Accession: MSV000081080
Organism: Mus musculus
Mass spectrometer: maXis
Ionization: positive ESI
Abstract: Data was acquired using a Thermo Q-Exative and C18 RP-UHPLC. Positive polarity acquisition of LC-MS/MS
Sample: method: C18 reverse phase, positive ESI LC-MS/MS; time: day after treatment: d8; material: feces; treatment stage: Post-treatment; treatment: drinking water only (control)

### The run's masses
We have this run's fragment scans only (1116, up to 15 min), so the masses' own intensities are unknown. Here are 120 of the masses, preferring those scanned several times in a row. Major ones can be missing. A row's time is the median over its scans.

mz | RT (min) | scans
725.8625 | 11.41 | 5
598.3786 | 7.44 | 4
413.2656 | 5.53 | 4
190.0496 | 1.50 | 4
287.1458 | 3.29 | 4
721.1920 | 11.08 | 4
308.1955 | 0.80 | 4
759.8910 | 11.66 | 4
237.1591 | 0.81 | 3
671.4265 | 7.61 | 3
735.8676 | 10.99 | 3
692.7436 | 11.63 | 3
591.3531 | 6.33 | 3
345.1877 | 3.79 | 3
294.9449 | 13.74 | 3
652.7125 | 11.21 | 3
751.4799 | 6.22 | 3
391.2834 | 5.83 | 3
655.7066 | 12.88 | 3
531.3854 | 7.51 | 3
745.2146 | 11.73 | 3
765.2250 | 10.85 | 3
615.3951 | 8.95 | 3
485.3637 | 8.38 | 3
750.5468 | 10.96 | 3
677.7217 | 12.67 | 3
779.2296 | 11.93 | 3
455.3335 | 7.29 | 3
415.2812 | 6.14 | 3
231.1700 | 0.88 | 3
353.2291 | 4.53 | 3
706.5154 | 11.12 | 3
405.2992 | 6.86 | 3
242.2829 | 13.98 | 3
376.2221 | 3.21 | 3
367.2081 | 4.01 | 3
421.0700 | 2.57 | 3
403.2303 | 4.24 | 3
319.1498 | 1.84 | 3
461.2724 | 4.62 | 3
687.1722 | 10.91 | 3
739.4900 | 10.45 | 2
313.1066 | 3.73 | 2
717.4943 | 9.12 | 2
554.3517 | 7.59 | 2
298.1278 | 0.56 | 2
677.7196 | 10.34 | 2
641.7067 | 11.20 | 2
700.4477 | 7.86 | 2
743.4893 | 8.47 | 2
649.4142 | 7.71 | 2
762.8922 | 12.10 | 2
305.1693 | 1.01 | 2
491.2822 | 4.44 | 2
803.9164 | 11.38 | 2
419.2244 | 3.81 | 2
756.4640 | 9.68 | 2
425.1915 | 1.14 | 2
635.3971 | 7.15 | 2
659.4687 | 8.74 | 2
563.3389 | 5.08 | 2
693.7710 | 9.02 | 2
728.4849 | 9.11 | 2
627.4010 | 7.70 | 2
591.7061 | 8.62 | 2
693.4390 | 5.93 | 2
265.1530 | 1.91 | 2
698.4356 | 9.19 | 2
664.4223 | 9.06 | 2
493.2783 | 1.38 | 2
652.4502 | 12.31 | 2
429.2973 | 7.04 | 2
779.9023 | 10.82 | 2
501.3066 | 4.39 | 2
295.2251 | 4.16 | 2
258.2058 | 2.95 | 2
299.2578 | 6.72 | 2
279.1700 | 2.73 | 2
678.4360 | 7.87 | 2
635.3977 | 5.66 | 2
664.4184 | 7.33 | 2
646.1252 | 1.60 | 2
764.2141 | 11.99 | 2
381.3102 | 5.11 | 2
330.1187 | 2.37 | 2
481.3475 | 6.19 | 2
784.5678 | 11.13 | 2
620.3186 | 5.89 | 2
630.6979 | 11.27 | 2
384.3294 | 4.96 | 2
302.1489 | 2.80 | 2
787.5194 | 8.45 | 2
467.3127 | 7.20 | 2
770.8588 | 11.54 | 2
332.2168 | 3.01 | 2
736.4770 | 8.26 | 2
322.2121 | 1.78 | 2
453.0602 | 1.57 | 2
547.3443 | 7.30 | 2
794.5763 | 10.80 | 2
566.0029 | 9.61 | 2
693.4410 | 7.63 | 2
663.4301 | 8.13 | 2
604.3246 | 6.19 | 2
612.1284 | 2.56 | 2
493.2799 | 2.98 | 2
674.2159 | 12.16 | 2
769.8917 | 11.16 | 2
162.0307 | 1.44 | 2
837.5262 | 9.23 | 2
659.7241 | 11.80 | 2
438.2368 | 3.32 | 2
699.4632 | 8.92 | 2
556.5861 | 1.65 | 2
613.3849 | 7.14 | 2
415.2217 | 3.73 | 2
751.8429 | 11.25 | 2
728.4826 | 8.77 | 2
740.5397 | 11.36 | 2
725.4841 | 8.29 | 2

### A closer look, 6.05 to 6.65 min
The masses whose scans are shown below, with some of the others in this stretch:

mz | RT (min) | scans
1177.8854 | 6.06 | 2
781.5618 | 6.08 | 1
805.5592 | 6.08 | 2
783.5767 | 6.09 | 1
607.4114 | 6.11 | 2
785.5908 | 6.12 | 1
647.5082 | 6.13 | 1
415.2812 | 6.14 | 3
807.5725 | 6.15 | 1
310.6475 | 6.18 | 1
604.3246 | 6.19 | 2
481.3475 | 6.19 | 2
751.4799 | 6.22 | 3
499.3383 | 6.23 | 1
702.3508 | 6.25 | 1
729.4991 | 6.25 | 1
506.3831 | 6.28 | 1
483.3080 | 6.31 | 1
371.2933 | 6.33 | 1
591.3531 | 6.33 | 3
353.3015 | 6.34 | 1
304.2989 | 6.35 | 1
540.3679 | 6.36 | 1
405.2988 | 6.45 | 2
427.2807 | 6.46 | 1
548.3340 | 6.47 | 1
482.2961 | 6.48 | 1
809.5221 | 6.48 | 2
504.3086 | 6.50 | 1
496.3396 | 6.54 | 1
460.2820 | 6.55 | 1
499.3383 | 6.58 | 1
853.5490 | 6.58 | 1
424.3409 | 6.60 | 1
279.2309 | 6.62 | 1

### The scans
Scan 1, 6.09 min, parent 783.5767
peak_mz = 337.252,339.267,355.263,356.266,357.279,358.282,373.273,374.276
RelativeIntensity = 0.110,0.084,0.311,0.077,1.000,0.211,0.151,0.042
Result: [M+H]+ of C48H78O8; a weak lead is CC(CCC(=O)O)C1CCC2C3C(O)CC4CC(OC(=O)CCC(C)C5CCC6C7C(O)CC8CC(O)CCC8(C)C7CC(O)C56C)CCC4(C)C3CCC12C or something close to it.
Peak assignments: 373.273 C24H37O3+; 357.279 C24H37O2+; 355.263 C24H35O2+; 339.267 C24H35O+; 337.252 C24H33O+
Chance of each structure for C48H78O8 [M+H]+: 0.38 CC(CCC(=O)O)C1CCC2C3C(O)CC4CC(OC(=O)CCC(C)C5CCC6C7C(O)CC8CC(O)CCC8(C)C7CC(O)C56C)CCC4(C)C3CCC12C; 0.10 CC(CCC(=O)OC1CCC2(C)C(C1)CC(O)C1C2CC(O)C2(C)C(C(C)CCC(=O)O)CCC12)C1CCC2C3CCC4CC(O)CCC4(C)C3CC(O)C12C; 0.07 CC(CCC(=O)OC1CCC2(C)C(C1)CC(O)C1C2CC(O)C2(C)C(C(C)CCC(=O)O)CCC12)C1CCC2C3C(O)CC4CC(O)CCC4(C)C3CCC12C; 0.45 not listed

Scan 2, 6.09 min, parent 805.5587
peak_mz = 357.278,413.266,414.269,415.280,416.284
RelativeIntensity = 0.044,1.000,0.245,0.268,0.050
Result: Elutes with scan 1, and together they fit one molecule, C48H78O8, as [M+H]+ there and [M+Na]+ here. [M+Na]+ of C48H78O8; a weak lead is CC(CCC(=O)O)C1CCC2C3C(O)CC4CC(OC(=O)CCC(C)C5CCC6C7C(O)CC8CC(O)CCC8(C)C7CC(O)C56C)CCC4(C)C3CCC12C or something close to it. This ion alone may not settle the call.
Peak assignments: 415.280 C24H40NaO4+

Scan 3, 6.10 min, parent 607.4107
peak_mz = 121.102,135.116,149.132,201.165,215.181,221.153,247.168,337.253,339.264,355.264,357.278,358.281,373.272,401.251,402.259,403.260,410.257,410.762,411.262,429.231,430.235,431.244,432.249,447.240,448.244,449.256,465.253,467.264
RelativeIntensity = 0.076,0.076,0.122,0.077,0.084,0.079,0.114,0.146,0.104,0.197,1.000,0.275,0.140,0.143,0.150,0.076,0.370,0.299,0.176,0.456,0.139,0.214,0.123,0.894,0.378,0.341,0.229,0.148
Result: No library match. Formula: undetermined. Small ions: 149.132 C11H17+, 121.102 C9H13+.

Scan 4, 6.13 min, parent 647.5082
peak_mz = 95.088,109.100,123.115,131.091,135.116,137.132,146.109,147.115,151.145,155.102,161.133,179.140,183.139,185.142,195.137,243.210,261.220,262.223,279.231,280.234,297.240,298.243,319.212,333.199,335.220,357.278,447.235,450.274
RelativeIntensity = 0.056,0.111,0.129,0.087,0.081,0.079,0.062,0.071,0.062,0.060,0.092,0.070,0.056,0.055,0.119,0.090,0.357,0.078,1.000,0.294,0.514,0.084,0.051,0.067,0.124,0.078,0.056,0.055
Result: Ion formula probably C36H71O9+. This scan alone may not settle the call.
Peak assignments: 335.220 C20H31O4+; 319.212 C16H31O6+; 297.240 C18H33O3+; 279.231 C18H31O2+; 261.220 C18H29O+; 243.210 C18H27+; 195.137 C12H19O2+; 183.139 C11H19O2+; 161.133 C12H17+; 137.132 C10H17+; 135.116 C10H15+
Chance of each structure for C36H70O9 [M+H]+: 0.17 O=C(O)CCCCCCCC(O)C(O)CCCCCCCCOC(=O)CCCCCCCC(O)C(O)CCCCCCCCO; 0.83 not listed

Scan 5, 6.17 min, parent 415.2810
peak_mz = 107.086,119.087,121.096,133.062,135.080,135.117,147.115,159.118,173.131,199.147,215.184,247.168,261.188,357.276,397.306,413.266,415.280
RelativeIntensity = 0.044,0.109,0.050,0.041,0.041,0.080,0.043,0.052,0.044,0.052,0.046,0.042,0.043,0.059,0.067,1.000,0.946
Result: Ion formula C24H40NaO4+; adduct and structure open.

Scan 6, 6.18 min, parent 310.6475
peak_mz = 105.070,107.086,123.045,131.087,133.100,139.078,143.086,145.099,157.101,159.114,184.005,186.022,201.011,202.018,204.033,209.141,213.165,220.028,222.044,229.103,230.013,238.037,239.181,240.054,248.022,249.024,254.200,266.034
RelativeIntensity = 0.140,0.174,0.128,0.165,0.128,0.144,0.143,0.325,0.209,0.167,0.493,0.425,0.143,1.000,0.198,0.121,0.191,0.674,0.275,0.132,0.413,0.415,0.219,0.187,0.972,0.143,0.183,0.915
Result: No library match. Formula: undetermined. Small ions: 107.086 C8H11+, 105.070 C8H9+.

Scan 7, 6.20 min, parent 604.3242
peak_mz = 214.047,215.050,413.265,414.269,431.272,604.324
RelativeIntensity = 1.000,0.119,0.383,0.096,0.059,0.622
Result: Ion formula probably C34H47NNaO7+.
Peak assignments: 604.324 C34H47NNaO7+ precursor; 413.265 C24H38NaO4+; 214.047 C10H9NNaO3+
Chance of each structure for C34H47NO7 [M+Na]+: 0.23 CC(CCC(=O)O)C1CCC2C3C(O)CC4CC(OC(=O)CC5C(=O)Nc6ccccc65)CCC4(C)C3CC(O)C12C (in silico); 0.77 not listed

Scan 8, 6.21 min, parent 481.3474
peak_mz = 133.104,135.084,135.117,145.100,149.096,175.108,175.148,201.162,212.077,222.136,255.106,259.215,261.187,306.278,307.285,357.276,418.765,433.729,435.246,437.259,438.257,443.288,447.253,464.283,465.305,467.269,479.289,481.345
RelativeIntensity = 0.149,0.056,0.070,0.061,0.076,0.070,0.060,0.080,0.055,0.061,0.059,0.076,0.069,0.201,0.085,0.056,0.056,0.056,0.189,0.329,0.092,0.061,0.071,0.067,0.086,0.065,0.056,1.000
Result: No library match. Formula: undetermined. Small ions: 135.117 C10H15+.

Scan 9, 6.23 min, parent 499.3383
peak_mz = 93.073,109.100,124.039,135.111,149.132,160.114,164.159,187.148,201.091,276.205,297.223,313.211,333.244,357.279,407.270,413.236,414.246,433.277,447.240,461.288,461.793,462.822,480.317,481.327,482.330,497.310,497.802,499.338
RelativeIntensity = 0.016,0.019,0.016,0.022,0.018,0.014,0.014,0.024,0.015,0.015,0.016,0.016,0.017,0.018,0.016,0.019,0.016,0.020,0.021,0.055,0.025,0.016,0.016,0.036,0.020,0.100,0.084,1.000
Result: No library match. Formula: undetermined. Mass differences fit H2O to 481.327. Small ions: 135.111 C5H15N2O2+.

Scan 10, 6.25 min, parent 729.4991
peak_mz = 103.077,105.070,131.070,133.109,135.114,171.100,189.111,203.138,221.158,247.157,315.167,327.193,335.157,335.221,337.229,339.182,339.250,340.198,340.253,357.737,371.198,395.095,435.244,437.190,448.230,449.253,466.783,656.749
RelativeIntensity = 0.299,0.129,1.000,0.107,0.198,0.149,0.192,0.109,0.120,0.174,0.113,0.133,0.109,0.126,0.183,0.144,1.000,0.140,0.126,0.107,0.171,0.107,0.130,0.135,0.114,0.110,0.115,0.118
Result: Ion formula probably C36H73O14+. This scan alone may not settle the call.
Peak assignments: 371.198 C26H27O2+; 339.250 C20H35O4+; 339.182 C18H27O6+; 335.221 C20H31O4+; 327.193 C21H27O3+; 315.167 C12H27O9+; 189.111 C9H17O4+; 171.100 C9H15O3+; 131.070 C6H11O3+; 105.070 C8H9+
Chance of each structure for C36H72O14 [M+H]+: 0.15 CC(O)COC(C)COC(C)COC(C)COC(C)COC(C)COC(C)COC(C)COC(C)COC(C)COC(C)COCCC(=O)O; 0.85 not listed

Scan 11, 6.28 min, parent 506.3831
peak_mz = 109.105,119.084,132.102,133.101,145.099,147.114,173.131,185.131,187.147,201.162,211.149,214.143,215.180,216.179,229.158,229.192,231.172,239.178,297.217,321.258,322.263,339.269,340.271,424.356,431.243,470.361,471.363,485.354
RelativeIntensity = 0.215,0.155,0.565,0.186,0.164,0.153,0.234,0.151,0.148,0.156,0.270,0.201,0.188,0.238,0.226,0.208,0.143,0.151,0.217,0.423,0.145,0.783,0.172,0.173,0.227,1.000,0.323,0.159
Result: [M+H]+ of C30H51NO5; probably leucinodeoxycholic acid, CC(C)CC(NC(=O)CCC(C)C1CCC2C3CCC4CC(O)CCC4(C)C3CC(O)C12C)C(=O)O or a near isomer.

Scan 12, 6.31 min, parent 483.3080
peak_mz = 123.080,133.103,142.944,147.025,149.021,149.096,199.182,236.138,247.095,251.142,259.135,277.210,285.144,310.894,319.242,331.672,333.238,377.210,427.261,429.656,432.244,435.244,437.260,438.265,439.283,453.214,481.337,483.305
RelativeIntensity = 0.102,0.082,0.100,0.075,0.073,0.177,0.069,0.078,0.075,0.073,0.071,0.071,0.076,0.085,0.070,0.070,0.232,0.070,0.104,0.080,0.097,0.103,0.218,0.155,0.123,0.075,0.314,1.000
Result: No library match. Formula: undetermined.

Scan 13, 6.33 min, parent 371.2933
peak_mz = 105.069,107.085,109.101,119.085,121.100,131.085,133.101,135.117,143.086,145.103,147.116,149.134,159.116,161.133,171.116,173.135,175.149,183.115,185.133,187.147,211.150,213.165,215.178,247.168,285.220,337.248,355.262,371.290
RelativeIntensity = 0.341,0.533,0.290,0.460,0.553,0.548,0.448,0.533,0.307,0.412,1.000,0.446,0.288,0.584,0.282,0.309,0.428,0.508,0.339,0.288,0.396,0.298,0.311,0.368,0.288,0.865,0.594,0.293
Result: C25H39O2+; most likely C25H42O4 as [M+H-2H2O]+. No structure assigned. Likely class: Steroids and steroid derivatives.
Peak assignments: 371.290 C25H39O2+ precursor; 355.262 C24H35O2+ (CH4 lost); 285.220 C20H29O+ (C5H10O lost); 247.168 C16H23O2+; 215.178 C16H23+; 213.165 C16H21+; 187.147 C14H19+; 185.133 C14H17+; 183.115 C14H15+; 175.149 C13H19+; 171.116 C13H15+; 161.133 C12H17+; 159.116 C12H15+; 147.116 C11H15+; 143.086 C11H11+; 135.117 C10H15+; 133.101 C10H13+; 131.085 C10H11+; 121.100 C9H13+; 119.085 C9H11+; 109.101 C8H13+; 107.085 C8H11+; 105.069 C8H9+
Chance of each structure: 0.05 COC(=O)CCC(C)C1CCC2C3CCC4C=CCCC4(C)C3CC(O)C12C as [M+H-H2O]+; 0.05 COC(=O)CCC(C)C1CCC2C3CCC4CC(O)CCC4(C)C3C(O)CC12C as [M+H-2H2O]+; 0.04 CC(CCC(=O)O)C1CCC2C3C(O)C(C)C4CC(O)CCC4(C)C3CCC12C as [M+H-2H2O]+; 0.04 COC1CC2C(CCC3CC(O)CCC32C)C2CCC(C(C)CCC(=O)O)C12C as [M+H-2H2O]+; 0.82 not listed

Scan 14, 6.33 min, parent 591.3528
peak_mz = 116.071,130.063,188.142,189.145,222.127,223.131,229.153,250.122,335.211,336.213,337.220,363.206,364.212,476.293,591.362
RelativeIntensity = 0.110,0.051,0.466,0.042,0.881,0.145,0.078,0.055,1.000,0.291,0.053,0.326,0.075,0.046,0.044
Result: Ion formula probably C34H47N4O5+.
Peak assignments: 476.293 C29H38N3O3+; 335.211 C22H27N2O+; 250.122 C17H16NO+; 229.153 C11H21N2O3+; 222.127 C16H16N+; 188.142 C13H18N+; 116.071 C5H10NO2+

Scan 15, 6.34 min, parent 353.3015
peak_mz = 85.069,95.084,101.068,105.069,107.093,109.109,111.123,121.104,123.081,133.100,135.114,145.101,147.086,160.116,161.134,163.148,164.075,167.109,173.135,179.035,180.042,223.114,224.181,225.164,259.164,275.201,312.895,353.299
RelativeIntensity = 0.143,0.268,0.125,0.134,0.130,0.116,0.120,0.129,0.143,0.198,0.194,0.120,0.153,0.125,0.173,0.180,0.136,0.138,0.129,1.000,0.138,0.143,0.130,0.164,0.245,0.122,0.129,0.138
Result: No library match. Formula: undetermined. Small ions: 145.101 C11H13+.

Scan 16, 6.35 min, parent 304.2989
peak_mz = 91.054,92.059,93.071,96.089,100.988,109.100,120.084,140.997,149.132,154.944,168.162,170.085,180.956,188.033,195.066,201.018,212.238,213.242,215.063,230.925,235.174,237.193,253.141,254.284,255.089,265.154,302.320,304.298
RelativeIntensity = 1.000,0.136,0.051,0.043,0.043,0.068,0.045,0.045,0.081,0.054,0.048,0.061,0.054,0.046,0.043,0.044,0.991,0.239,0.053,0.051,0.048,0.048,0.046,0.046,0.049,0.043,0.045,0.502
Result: [M]+ of C21H38N; probably Benzododecinium, CCCCCCCCCCCC[N+](C)(C)Cc1ccccc1 or a near isomer. Likely class: Benzene and substituted derivatives. This scan alone may not settle the call.
Peak assignments: 304.298 C21H38N+ precursor; 254.284 C17H36N+ (C4H2 lost); 212.238 C14H30N+ (C7H8 lost); 149.132 C11H17+; 109.100 C8H13+; 93.071 C7H9+; 91.054 C7H7+

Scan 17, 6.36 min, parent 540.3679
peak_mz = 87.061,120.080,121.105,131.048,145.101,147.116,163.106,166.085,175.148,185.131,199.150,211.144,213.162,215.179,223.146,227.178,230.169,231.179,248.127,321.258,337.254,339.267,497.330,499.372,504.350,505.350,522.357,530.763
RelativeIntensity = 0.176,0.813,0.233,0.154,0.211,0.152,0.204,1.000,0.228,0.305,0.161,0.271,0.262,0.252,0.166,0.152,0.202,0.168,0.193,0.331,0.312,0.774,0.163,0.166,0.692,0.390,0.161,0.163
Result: [M+H]+ of C33H49NO5; probably Phenylalanine conjugated chenodeoxycholic acid, CC(CCC(=O)NC(Cc1ccccc1)C(=O)O)C1CCC2C3C(O)CC4CC(O)CCC4(C)C3CCC12C or a near isomer. Likely class: Steroids and steroid derivatives.
Peak assignments: 522.357 C33H48NO4+ (H2O lost); 504.350 C33H46NO3+ (2 H2O lost); 497.330 C31H45O5+ (C2H5N lost); 339.267 C24H35O+; 337.254 C24H33O+; 321.258 C24H33+; 248.127 C14H18NO3+; 227.178 C17H23+; 223.146 C17H19+; 215.179 C16H23+; 185.131 C14H17+; 175.148 C13H19+; 166.085 C9H12NO2+; 147.116 C11H15+; 145.101 C11H13+; 131.048 C9H7O+; 120.080 C8H10N+
Chance of each structure for C33H49NO5 [M+H]+: 0.26 Phenylalanine conjugated chenodeoxycholic acid, CC(CCC(=O)NC(Cc1ccccc1)C(=O)O)C1CCC2C3C(O)CC4CC(O)CCC4(C)C3CCC12C; 0.14 Phe-DCA, CC(CCC(=O)NC(Cc1ccccc1)C(=O)O)C1CCC2C3CCC4CC(O)CCC4(C)C3CC(O)C12C; 0.60 not listed

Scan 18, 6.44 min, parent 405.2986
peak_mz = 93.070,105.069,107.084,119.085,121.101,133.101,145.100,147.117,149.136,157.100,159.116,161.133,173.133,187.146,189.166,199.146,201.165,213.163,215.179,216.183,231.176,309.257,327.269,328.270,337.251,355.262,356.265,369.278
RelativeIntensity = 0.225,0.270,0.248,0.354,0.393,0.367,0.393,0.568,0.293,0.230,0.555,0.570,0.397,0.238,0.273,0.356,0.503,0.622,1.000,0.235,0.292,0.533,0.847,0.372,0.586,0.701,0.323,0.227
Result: Level 3: C25H40O4 | [M+H]+ | methyl (3alpha)-3-hydroxy-12-oxocholan-24-oate or isomer | C1CC2C3CCC4CC(O)CCC4(C)C3CC(=O)C2(C)C1C(C)CCC(=O)OC. Compound class: Lipids and lipid-like molecules > Steroids and steroid derivatives.
Peak assignments: 369.278 C25H37O2+ (2 H2O lost); 355.262 C24H35O2+; 337.251 C24H33O+; 327.269 C23H35O+ (C2H6O3 lost); 309.257 C23H33+; 215.179 C16H23+; 213.163 C16H21+; 201.165 C15H21+; 173.133 C13H17+; 161.133 C12H17+; 159.116 C12H15+; 147.117 C11H15+; 145.100 C11H13+; 133.101 C10H13+; 121.101 C9H13+; 119.085 C9H11+; 105.069 C8H9+; 93.070 C7H9+

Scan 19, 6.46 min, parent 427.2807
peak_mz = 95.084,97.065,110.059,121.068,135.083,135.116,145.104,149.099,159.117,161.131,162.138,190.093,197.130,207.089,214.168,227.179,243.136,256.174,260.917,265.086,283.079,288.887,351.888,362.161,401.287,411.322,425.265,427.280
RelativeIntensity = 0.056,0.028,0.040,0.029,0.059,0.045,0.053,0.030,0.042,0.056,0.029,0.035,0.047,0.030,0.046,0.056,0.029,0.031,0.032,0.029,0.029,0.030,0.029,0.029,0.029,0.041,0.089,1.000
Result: Comes out with scan 18, and the two masses fit one molecule, C25H40O4, as [M+H]+ there and [M+Na]+ here. So this ion is probably C25H40NaO4+.

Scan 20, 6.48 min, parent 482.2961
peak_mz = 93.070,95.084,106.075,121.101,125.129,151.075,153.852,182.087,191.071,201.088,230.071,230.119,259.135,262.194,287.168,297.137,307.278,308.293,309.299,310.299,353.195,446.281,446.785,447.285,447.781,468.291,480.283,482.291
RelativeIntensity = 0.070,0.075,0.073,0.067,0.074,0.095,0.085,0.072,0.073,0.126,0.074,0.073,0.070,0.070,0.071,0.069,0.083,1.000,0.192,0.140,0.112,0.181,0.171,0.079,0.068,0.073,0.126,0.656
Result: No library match. Formula: undetermined. Small ions: 121.101 C9H13+, 93.070 C7H9+.

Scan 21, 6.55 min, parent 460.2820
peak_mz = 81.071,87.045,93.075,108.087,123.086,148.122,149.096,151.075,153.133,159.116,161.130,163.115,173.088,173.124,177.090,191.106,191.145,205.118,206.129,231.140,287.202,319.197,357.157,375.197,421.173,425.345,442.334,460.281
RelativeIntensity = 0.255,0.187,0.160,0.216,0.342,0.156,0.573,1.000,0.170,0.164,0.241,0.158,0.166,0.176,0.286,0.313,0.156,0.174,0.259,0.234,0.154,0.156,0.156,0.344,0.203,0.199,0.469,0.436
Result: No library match. Formula: undetermined. Small ions: 87.045 C4H7O2+, 81.071 C6H9+.

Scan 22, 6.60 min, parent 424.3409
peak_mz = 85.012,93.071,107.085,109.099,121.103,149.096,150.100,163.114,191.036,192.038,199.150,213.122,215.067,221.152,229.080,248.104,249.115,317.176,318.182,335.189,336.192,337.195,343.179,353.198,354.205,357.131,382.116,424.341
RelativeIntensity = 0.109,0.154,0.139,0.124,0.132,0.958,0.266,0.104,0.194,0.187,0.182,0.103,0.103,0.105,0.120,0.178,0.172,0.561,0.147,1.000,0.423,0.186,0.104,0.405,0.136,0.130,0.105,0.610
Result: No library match. Formula: undetermined. Small ions: 107.085 C8H11+, 93.071 C7H9+.

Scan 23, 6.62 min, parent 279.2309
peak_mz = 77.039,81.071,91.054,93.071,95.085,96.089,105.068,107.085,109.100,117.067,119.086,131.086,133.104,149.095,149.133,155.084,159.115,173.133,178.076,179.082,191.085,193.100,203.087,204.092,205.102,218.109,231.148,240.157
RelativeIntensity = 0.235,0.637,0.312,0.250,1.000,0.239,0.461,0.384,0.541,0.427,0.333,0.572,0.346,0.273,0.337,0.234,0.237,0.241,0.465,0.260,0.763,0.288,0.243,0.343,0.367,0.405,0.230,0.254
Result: Ion formula C18H31O2+; adduct and structure open. Some main peaks are unassigned, so the spectrum may be mixed.

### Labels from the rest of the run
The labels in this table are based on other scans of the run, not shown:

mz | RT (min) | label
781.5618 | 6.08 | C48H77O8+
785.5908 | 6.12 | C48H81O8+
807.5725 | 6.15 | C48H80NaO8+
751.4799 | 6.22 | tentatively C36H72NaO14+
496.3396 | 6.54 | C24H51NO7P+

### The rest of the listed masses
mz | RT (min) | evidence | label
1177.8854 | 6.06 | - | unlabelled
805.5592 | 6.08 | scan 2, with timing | probably [M+Na]+ of the molecule that gives 783.5767 (C48H78O8)
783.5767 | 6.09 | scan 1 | tentatively CC(CCC(=O)O)C1CCC2C3C(O)CC4CC(OC(=O)CCC(C)C5CCC6C7C(O)CC8CC(O)CCC8(C)C7CC(O)C56C)CCC4(C)C3CCC12C or an isomer, C48H78O8 [M+H]+
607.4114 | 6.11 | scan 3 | unlabelled
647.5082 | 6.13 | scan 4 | tentatively C36H71O9+
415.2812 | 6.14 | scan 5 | probably C24H40NaO4+
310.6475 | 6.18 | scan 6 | unlabelled
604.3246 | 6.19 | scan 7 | tentatively C34H47NNaO7+
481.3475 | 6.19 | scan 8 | unlabelled
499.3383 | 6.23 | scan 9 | unlabelled
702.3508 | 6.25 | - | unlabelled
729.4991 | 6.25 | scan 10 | tentatively C36H73O14+
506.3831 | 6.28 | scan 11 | likely leucinodeoxycholic acid or an isomer, C30H51NO5 [M+H]+
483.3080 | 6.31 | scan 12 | unlabelled
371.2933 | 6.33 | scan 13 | probably C25H42O4 [M+H-2H2O]+
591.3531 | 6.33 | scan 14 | tentatively C34H47N4O5+
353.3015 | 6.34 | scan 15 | unlabelled
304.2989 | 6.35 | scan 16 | likely Benzododecinium or an isomer, C21H38N [M]+, usually a lab contaminant
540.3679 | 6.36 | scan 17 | likely Phenylalanine conjugated chenodeoxycholic acid or an isomer, C33H49NO5 [M+H]+
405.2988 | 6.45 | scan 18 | tentatively methyl (3alpha)-3-hydroxy-12-oxocholan-24-oate or an isomer, C25H40O4 [M+H]+
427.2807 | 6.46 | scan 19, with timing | probably [M+Na]+ of the molecule that gives 405.2988 (C25H40O4)
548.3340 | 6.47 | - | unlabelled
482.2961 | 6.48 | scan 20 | unlabelled
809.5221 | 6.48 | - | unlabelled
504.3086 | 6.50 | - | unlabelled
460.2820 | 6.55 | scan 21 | unlabelled
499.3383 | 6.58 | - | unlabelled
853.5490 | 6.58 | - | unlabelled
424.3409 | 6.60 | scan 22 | unlabelled
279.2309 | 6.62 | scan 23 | probably C18H31O2+ (the spectrum may be mixed)

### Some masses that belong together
- At 6.09 min, 2 masses probably come from one molecule, tentatively CC(CCC(=O)O)C1CCC2C3C(O)CC4CC(OC(=O)CCC(C)C5CCC6C7C(O)CC8CC(O)CCC8(C)C7CC(O)C56C)CCC4(C)C3CCC12C or an isomer (C48H78O8): 783.5767 [M+H]+ and 805.5592 [M+Na]+.
- At 6.45 min, 2 masses probably come from one molecule, tentatively methyl (3alpha)-3-hydroxy-12-oxocholan-24-oate or an isomer (C25H40O4): 405.2988 [M+H]+ and 427.2807 [M+Na]+.